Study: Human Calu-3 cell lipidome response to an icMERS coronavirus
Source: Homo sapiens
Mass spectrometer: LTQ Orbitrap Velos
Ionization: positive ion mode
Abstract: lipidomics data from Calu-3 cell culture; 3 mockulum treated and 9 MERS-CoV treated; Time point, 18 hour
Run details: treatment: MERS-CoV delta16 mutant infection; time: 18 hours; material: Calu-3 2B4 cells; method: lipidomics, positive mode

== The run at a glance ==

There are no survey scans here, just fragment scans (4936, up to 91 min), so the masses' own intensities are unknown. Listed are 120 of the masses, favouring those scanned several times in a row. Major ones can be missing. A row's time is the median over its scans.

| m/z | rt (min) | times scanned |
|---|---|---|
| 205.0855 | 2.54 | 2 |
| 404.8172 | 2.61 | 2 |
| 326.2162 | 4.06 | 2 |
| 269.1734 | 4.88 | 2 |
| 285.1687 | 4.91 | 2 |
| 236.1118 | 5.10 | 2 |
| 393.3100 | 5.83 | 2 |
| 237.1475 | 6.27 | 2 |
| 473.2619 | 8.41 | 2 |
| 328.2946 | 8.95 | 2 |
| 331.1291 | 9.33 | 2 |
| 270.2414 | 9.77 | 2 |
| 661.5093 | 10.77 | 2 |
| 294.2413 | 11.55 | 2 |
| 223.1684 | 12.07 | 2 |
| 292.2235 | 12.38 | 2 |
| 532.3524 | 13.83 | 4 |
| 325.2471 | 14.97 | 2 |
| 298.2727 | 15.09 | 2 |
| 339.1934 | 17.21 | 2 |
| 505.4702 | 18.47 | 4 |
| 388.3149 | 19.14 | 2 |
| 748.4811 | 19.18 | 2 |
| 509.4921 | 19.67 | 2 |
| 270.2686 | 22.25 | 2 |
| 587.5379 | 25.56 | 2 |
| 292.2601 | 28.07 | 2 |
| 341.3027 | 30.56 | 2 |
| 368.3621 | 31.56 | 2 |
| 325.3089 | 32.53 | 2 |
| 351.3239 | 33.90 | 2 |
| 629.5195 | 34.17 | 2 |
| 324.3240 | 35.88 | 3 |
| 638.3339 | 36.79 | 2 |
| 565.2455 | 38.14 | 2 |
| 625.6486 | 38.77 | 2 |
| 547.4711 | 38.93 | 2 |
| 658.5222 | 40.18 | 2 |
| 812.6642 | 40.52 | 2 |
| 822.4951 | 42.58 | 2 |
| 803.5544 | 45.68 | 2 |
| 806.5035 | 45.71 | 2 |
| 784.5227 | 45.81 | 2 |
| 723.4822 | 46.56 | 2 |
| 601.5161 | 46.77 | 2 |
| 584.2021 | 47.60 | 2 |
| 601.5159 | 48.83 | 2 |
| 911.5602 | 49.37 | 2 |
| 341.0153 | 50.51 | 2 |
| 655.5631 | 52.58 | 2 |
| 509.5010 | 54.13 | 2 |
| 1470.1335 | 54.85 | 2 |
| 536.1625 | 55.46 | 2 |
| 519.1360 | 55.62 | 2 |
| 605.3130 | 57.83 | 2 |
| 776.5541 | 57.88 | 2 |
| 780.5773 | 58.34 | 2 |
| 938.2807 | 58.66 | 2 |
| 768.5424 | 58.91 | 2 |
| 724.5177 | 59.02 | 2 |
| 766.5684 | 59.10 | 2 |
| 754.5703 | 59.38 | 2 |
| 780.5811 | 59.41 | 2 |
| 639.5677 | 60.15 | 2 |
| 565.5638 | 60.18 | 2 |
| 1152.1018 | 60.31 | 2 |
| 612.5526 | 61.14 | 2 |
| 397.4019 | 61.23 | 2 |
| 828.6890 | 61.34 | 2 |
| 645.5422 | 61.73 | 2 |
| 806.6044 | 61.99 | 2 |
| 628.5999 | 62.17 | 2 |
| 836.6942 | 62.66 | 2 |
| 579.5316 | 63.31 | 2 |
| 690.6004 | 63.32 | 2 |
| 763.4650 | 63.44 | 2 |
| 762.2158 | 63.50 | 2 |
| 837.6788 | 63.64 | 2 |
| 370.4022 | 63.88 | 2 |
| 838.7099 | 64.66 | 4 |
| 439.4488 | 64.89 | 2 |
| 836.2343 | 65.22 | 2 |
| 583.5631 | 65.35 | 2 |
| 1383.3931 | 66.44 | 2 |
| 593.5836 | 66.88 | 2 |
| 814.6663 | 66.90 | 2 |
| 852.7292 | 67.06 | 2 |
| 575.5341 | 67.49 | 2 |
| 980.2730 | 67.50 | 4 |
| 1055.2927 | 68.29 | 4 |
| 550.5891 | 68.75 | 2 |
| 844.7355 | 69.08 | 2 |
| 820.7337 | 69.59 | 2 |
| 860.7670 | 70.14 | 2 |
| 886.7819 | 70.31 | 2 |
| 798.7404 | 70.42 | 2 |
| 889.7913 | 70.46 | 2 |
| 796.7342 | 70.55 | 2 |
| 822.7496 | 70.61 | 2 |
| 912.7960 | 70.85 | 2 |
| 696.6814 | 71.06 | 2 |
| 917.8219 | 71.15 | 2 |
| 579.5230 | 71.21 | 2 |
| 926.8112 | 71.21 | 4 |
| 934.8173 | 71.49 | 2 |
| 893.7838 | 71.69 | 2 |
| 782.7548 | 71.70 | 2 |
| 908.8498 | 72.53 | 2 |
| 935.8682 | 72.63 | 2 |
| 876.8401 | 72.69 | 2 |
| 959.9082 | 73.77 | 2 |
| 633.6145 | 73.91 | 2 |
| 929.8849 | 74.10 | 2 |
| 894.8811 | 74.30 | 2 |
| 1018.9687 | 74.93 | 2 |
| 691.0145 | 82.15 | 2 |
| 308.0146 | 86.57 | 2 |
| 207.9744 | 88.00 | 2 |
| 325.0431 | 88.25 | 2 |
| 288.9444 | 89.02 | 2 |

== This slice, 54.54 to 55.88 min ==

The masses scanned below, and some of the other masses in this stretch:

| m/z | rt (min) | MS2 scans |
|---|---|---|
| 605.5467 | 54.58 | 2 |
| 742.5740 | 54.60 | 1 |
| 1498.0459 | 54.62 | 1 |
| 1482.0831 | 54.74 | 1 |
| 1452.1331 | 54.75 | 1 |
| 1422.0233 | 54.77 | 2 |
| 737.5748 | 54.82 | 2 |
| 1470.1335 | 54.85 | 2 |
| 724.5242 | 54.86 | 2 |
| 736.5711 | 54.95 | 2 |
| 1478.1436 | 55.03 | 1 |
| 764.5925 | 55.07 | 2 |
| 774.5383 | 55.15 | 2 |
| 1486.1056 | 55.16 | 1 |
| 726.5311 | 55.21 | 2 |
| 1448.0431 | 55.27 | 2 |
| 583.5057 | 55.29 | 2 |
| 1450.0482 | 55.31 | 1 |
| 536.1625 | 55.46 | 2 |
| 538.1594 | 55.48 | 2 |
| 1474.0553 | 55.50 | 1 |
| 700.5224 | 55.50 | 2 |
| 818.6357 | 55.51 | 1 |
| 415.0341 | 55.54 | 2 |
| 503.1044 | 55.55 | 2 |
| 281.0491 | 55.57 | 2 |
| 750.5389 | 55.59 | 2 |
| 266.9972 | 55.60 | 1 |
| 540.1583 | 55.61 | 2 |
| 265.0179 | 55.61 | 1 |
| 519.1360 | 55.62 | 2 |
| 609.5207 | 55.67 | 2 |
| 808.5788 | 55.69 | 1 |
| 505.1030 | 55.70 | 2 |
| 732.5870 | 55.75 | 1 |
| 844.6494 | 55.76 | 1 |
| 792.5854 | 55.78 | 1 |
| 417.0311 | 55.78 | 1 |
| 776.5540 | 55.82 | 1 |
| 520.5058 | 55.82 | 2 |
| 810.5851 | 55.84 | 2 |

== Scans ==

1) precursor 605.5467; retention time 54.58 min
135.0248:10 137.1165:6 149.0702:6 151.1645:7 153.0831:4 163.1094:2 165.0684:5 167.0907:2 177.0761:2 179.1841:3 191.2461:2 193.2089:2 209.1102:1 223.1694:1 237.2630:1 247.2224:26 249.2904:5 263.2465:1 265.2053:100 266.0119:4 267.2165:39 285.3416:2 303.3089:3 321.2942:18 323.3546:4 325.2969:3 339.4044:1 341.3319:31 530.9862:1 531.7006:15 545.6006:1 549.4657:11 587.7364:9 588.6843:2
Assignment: Ion formula C39H73O4+; adduct and structure open. A better scan would help confirm this.

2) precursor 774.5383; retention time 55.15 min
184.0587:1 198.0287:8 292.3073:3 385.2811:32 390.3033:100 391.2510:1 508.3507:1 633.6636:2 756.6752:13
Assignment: Tentative composition C45H77NO7P+. (p = 0.72)

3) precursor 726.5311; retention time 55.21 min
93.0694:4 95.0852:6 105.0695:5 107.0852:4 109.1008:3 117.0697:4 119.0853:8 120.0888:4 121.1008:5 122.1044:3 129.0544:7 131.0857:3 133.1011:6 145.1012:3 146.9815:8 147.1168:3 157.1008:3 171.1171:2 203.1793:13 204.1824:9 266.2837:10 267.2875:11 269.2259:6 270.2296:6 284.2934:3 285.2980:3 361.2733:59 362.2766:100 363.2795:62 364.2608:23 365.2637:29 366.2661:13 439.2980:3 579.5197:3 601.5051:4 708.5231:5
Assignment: Tentative composition C41H75NO7P+. The selected precursor is its M+2 isotope peak. (p = 0.53)

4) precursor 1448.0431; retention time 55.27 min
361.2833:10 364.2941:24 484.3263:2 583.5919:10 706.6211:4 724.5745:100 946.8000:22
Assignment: Ion formula C82H149N2O14P2+; adduct and structure open. Another ion of the same compound would help confirm this. Much of the strong signal is not assigned to this ion.

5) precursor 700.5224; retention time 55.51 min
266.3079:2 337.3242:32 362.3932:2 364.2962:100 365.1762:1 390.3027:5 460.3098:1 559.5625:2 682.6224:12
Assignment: Ion formula C39H75NO7P+; adduct and structure open. (p = 0.97). Likely class: Glycerophospholipids. A better scan would help confirm this.
Peak assignments: 364.2962 C19H43NO3P+

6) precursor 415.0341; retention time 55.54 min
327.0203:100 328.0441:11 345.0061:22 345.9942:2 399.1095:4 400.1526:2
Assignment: Reads as inorganic or metal-containing ion. A better scan would help confirm this. (p = 0.78)

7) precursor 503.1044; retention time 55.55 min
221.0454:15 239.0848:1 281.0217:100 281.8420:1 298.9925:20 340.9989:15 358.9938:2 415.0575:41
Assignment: Reads as siloxane background ion. A better scan would help confirm this. (p = 0.93)

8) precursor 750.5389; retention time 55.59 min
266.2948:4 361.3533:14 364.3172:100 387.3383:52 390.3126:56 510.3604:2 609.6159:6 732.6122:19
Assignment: Tentative composition C43H77NO7P+. A better scan would help confirm this. Much of the strong signal is not assigned to this ion.

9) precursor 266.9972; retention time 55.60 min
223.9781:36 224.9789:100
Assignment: Reads as inorganic or metal-containing ion. A better scan would help confirm this. (p = 0.78)

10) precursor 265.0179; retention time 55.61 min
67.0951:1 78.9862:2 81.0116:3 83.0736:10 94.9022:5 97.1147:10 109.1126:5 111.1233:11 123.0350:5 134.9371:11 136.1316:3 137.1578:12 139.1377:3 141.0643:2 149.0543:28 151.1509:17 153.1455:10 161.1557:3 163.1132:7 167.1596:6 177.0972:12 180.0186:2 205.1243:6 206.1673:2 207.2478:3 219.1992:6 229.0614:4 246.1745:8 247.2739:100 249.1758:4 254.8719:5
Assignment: Reads as inorganic or metal-containing ion. A better scan would help confirm this. (p = 0.78)

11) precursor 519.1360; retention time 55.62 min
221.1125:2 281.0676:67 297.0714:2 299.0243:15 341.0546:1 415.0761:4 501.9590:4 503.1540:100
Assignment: Reads as siloxane background ion. A better scan would help confirm this. (p = 0.93)

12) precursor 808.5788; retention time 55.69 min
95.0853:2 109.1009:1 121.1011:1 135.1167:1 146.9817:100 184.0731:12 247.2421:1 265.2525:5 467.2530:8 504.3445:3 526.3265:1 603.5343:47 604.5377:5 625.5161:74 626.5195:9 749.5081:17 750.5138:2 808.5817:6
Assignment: Ion formula C44H84NNaO8P+; adduct and structure open. (p = 0.95). Likely class: Glycerophospholipids.
Peak assignments: 808.5817 C44H84NNaO8P+ precursor; 749.5081 C41H75NaO8P+ (loss of C3H9N); 467.2530 C23H41NaO6P+; 265.2525 C18H33O+; 146.9817 C2H5NaO4P+

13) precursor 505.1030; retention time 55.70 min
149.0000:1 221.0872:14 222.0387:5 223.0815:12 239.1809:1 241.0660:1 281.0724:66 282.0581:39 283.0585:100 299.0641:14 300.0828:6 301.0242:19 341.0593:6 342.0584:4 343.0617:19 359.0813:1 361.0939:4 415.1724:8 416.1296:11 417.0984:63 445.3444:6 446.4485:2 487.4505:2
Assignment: Reads as siloxane background ion. A better scan would help confirm this. (p = 0.93)

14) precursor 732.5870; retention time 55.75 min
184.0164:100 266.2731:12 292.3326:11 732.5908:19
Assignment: A weak lead: PC O-33:1, C41H82NO7P, [M+H]+. A better scan would help confirm this. (p = 0.67).
Peak assignments: 732.5908 C41H83NO7P+ precursor; 184.0164 C7H7NO3P+

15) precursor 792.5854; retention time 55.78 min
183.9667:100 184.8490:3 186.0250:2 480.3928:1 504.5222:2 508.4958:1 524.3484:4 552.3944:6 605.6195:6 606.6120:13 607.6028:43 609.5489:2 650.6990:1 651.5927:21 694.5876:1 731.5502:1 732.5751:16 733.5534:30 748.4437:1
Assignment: Tentative composition C46H83NO7P+. A better scan would help confirm this.

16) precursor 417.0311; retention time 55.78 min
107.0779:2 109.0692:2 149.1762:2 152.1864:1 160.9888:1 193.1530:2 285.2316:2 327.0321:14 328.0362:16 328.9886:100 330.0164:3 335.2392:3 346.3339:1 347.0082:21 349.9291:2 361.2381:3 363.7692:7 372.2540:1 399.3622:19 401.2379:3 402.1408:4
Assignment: Reads as inorganic or metal-containing ion. A better scan would help confirm this. (p = 0.73)

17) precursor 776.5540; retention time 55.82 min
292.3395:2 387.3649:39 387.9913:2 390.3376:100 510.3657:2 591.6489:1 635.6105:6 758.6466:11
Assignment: Appears at about the same time as scan 14, and together they fit one molecule, C41H82NO7P, as [M+H]+ there and [M+2Na-H]+ here. Without that clue: A weak lead: PE 40:5, C45H80NO8P, [M+H-H2O]+. A better scan would help confirm this. (p = 0.67).
Peak assignments: 390.3376 C25H44NO2+

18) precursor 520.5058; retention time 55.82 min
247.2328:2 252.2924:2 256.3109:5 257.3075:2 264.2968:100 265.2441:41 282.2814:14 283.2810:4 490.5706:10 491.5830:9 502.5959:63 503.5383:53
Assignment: Ion formula C34H66NO2+; adduct and structure open. A better scan would help confirm this. Much of the strong signal is not assigned to this ion.

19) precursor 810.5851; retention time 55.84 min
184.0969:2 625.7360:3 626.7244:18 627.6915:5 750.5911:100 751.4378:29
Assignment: A weak lead: PC 36:2, C44H84NO8P, [M+Na]+. The selected precursor is its M+2 isotope peak. (p = 0.60)

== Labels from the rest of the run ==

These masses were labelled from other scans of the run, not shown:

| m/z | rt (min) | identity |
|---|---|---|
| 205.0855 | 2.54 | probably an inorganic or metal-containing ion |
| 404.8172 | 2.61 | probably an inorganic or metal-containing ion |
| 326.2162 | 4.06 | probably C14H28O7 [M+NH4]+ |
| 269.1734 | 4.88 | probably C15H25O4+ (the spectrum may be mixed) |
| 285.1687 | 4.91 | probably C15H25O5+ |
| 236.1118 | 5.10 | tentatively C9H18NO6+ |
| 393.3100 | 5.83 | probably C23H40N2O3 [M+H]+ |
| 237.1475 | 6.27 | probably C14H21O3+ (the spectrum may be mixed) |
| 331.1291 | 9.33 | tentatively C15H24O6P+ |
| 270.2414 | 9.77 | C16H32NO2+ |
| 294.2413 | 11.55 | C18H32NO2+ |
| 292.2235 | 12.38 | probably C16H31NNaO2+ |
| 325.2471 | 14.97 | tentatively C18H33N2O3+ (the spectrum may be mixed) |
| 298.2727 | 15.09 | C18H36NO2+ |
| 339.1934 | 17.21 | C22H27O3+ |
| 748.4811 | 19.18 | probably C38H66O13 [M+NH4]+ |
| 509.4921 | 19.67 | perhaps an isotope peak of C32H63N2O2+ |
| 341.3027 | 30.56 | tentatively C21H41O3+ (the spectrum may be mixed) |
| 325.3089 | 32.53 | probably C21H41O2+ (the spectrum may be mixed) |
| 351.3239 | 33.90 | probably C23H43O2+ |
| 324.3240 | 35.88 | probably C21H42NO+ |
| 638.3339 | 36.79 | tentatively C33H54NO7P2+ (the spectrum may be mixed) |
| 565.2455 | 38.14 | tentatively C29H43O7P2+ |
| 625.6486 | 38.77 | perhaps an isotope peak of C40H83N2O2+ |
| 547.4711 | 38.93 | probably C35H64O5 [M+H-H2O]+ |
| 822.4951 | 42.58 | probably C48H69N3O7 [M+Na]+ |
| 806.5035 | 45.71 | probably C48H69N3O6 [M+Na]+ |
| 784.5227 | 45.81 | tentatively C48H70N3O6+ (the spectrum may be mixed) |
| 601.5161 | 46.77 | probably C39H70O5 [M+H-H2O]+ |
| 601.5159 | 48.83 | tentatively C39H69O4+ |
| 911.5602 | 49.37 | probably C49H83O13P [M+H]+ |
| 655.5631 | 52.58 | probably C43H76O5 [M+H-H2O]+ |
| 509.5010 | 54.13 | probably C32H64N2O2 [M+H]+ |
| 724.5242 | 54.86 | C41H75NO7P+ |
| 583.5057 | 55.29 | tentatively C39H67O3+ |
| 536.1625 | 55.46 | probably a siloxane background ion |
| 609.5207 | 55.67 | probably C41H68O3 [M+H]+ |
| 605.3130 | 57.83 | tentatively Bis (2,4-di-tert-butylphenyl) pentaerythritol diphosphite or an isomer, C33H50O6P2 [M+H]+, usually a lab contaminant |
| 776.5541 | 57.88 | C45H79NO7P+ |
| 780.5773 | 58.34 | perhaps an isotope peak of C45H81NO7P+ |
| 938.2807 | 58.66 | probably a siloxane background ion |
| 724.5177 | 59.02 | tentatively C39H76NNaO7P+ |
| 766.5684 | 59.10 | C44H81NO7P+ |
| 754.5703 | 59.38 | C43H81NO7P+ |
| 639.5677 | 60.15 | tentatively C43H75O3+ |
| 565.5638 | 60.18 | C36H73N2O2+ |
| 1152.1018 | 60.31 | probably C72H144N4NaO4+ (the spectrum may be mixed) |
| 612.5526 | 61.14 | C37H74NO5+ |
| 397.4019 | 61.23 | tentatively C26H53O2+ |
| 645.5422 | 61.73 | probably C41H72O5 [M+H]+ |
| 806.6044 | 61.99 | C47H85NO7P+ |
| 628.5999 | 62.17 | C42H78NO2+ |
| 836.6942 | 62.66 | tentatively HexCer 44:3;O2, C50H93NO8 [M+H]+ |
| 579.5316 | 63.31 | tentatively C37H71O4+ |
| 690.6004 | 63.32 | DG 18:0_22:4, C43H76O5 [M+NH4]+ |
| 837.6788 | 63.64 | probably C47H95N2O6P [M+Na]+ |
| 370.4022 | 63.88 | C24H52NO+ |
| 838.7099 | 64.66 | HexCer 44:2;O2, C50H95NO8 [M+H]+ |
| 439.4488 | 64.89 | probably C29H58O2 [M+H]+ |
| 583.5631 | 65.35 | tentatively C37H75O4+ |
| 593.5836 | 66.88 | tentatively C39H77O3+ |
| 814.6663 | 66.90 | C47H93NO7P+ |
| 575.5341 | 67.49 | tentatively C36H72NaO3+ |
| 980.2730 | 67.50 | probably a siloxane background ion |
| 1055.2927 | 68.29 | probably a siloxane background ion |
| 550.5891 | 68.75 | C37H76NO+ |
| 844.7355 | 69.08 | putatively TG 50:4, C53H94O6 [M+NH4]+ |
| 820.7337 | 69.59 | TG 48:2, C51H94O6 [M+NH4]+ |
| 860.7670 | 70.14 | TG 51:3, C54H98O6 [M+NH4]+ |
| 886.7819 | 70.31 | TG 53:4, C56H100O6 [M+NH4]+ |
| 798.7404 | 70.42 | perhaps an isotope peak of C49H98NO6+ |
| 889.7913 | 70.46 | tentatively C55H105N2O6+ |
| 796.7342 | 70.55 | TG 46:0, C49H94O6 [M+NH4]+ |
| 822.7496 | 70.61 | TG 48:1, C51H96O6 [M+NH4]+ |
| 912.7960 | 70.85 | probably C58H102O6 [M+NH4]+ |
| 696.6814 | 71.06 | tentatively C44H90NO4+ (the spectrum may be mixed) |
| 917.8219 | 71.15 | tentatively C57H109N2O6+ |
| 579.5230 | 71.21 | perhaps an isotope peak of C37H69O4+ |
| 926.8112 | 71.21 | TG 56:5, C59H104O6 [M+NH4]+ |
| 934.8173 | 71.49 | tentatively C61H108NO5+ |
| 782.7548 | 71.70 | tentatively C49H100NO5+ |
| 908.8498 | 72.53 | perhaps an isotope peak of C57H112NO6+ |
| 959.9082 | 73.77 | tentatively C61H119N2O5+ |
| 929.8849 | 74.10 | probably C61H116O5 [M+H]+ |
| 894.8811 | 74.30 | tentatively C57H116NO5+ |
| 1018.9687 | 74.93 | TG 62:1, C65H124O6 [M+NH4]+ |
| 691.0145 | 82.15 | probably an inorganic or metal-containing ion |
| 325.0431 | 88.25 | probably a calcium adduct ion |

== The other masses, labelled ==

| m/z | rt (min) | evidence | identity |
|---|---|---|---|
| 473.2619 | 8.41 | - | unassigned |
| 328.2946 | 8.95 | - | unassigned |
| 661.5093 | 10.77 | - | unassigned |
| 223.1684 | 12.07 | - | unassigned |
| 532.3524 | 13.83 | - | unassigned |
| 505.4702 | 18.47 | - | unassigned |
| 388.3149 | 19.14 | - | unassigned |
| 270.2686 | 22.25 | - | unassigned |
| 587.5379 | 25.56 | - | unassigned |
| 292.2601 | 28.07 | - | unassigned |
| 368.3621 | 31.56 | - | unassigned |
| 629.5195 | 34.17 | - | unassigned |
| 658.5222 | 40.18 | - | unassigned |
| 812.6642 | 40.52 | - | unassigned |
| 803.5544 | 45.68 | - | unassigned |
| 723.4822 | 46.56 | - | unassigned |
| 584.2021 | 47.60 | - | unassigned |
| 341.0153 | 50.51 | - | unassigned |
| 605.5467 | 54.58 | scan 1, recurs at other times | probably C39H73O4+ (perhaps background, or a peak's tail) |
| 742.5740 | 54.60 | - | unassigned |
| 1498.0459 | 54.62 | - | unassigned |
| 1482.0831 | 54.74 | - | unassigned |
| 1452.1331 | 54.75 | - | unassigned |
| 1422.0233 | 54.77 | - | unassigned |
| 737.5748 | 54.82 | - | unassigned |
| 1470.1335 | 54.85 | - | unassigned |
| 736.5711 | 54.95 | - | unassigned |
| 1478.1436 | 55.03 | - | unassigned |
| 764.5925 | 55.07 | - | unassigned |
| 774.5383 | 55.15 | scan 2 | tentatively C45H77NO7P+ |
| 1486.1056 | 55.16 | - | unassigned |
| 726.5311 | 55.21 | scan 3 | perhaps an isotope peak of C41H75NO7P+ |
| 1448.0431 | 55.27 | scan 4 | probably C82H149N2O14P2+ (the spectrum may be mixed) |
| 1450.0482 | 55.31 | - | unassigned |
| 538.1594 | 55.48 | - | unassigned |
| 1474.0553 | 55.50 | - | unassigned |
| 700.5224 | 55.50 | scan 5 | probably C39H75NO7P+ |
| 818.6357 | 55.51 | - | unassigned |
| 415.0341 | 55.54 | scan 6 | probably an inorganic or metal-containing ion |
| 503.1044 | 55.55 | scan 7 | probably a siloxane background ion |
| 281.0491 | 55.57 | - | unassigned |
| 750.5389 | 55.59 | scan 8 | tentatively C43H77NO7P+ (the spectrum may be mixed) |
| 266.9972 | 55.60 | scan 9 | probably an inorganic or metal-containing ion |
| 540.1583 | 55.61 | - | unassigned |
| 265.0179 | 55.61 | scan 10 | probably an inorganic or metal-containing ion |
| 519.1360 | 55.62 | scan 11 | probably a siloxane background ion |
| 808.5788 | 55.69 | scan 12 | C44H84NNaO8P+ |
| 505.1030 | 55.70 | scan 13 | probably a siloxane background ion |
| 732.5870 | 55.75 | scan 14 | tentatively PC O-33:1, C41H82NO7P [M+H]+ |
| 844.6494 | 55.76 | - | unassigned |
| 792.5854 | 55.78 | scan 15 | tentatively C46H83NO7P+ |
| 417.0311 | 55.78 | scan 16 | probably an inorganic or metal-containing ion |
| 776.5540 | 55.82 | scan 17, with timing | tentatively PE 40:5, C45H80NO8P [M+H-H2O]+, though it may just be [M+2Na-H]+ of the molecule that gives 732.5870 (tentatively PC O-33:1) |
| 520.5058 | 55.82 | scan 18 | probably C34H66NO2+ (the spectrum may be mixed) |
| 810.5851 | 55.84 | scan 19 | perhaps an isotope peak of C44H84NNaO8P+ |
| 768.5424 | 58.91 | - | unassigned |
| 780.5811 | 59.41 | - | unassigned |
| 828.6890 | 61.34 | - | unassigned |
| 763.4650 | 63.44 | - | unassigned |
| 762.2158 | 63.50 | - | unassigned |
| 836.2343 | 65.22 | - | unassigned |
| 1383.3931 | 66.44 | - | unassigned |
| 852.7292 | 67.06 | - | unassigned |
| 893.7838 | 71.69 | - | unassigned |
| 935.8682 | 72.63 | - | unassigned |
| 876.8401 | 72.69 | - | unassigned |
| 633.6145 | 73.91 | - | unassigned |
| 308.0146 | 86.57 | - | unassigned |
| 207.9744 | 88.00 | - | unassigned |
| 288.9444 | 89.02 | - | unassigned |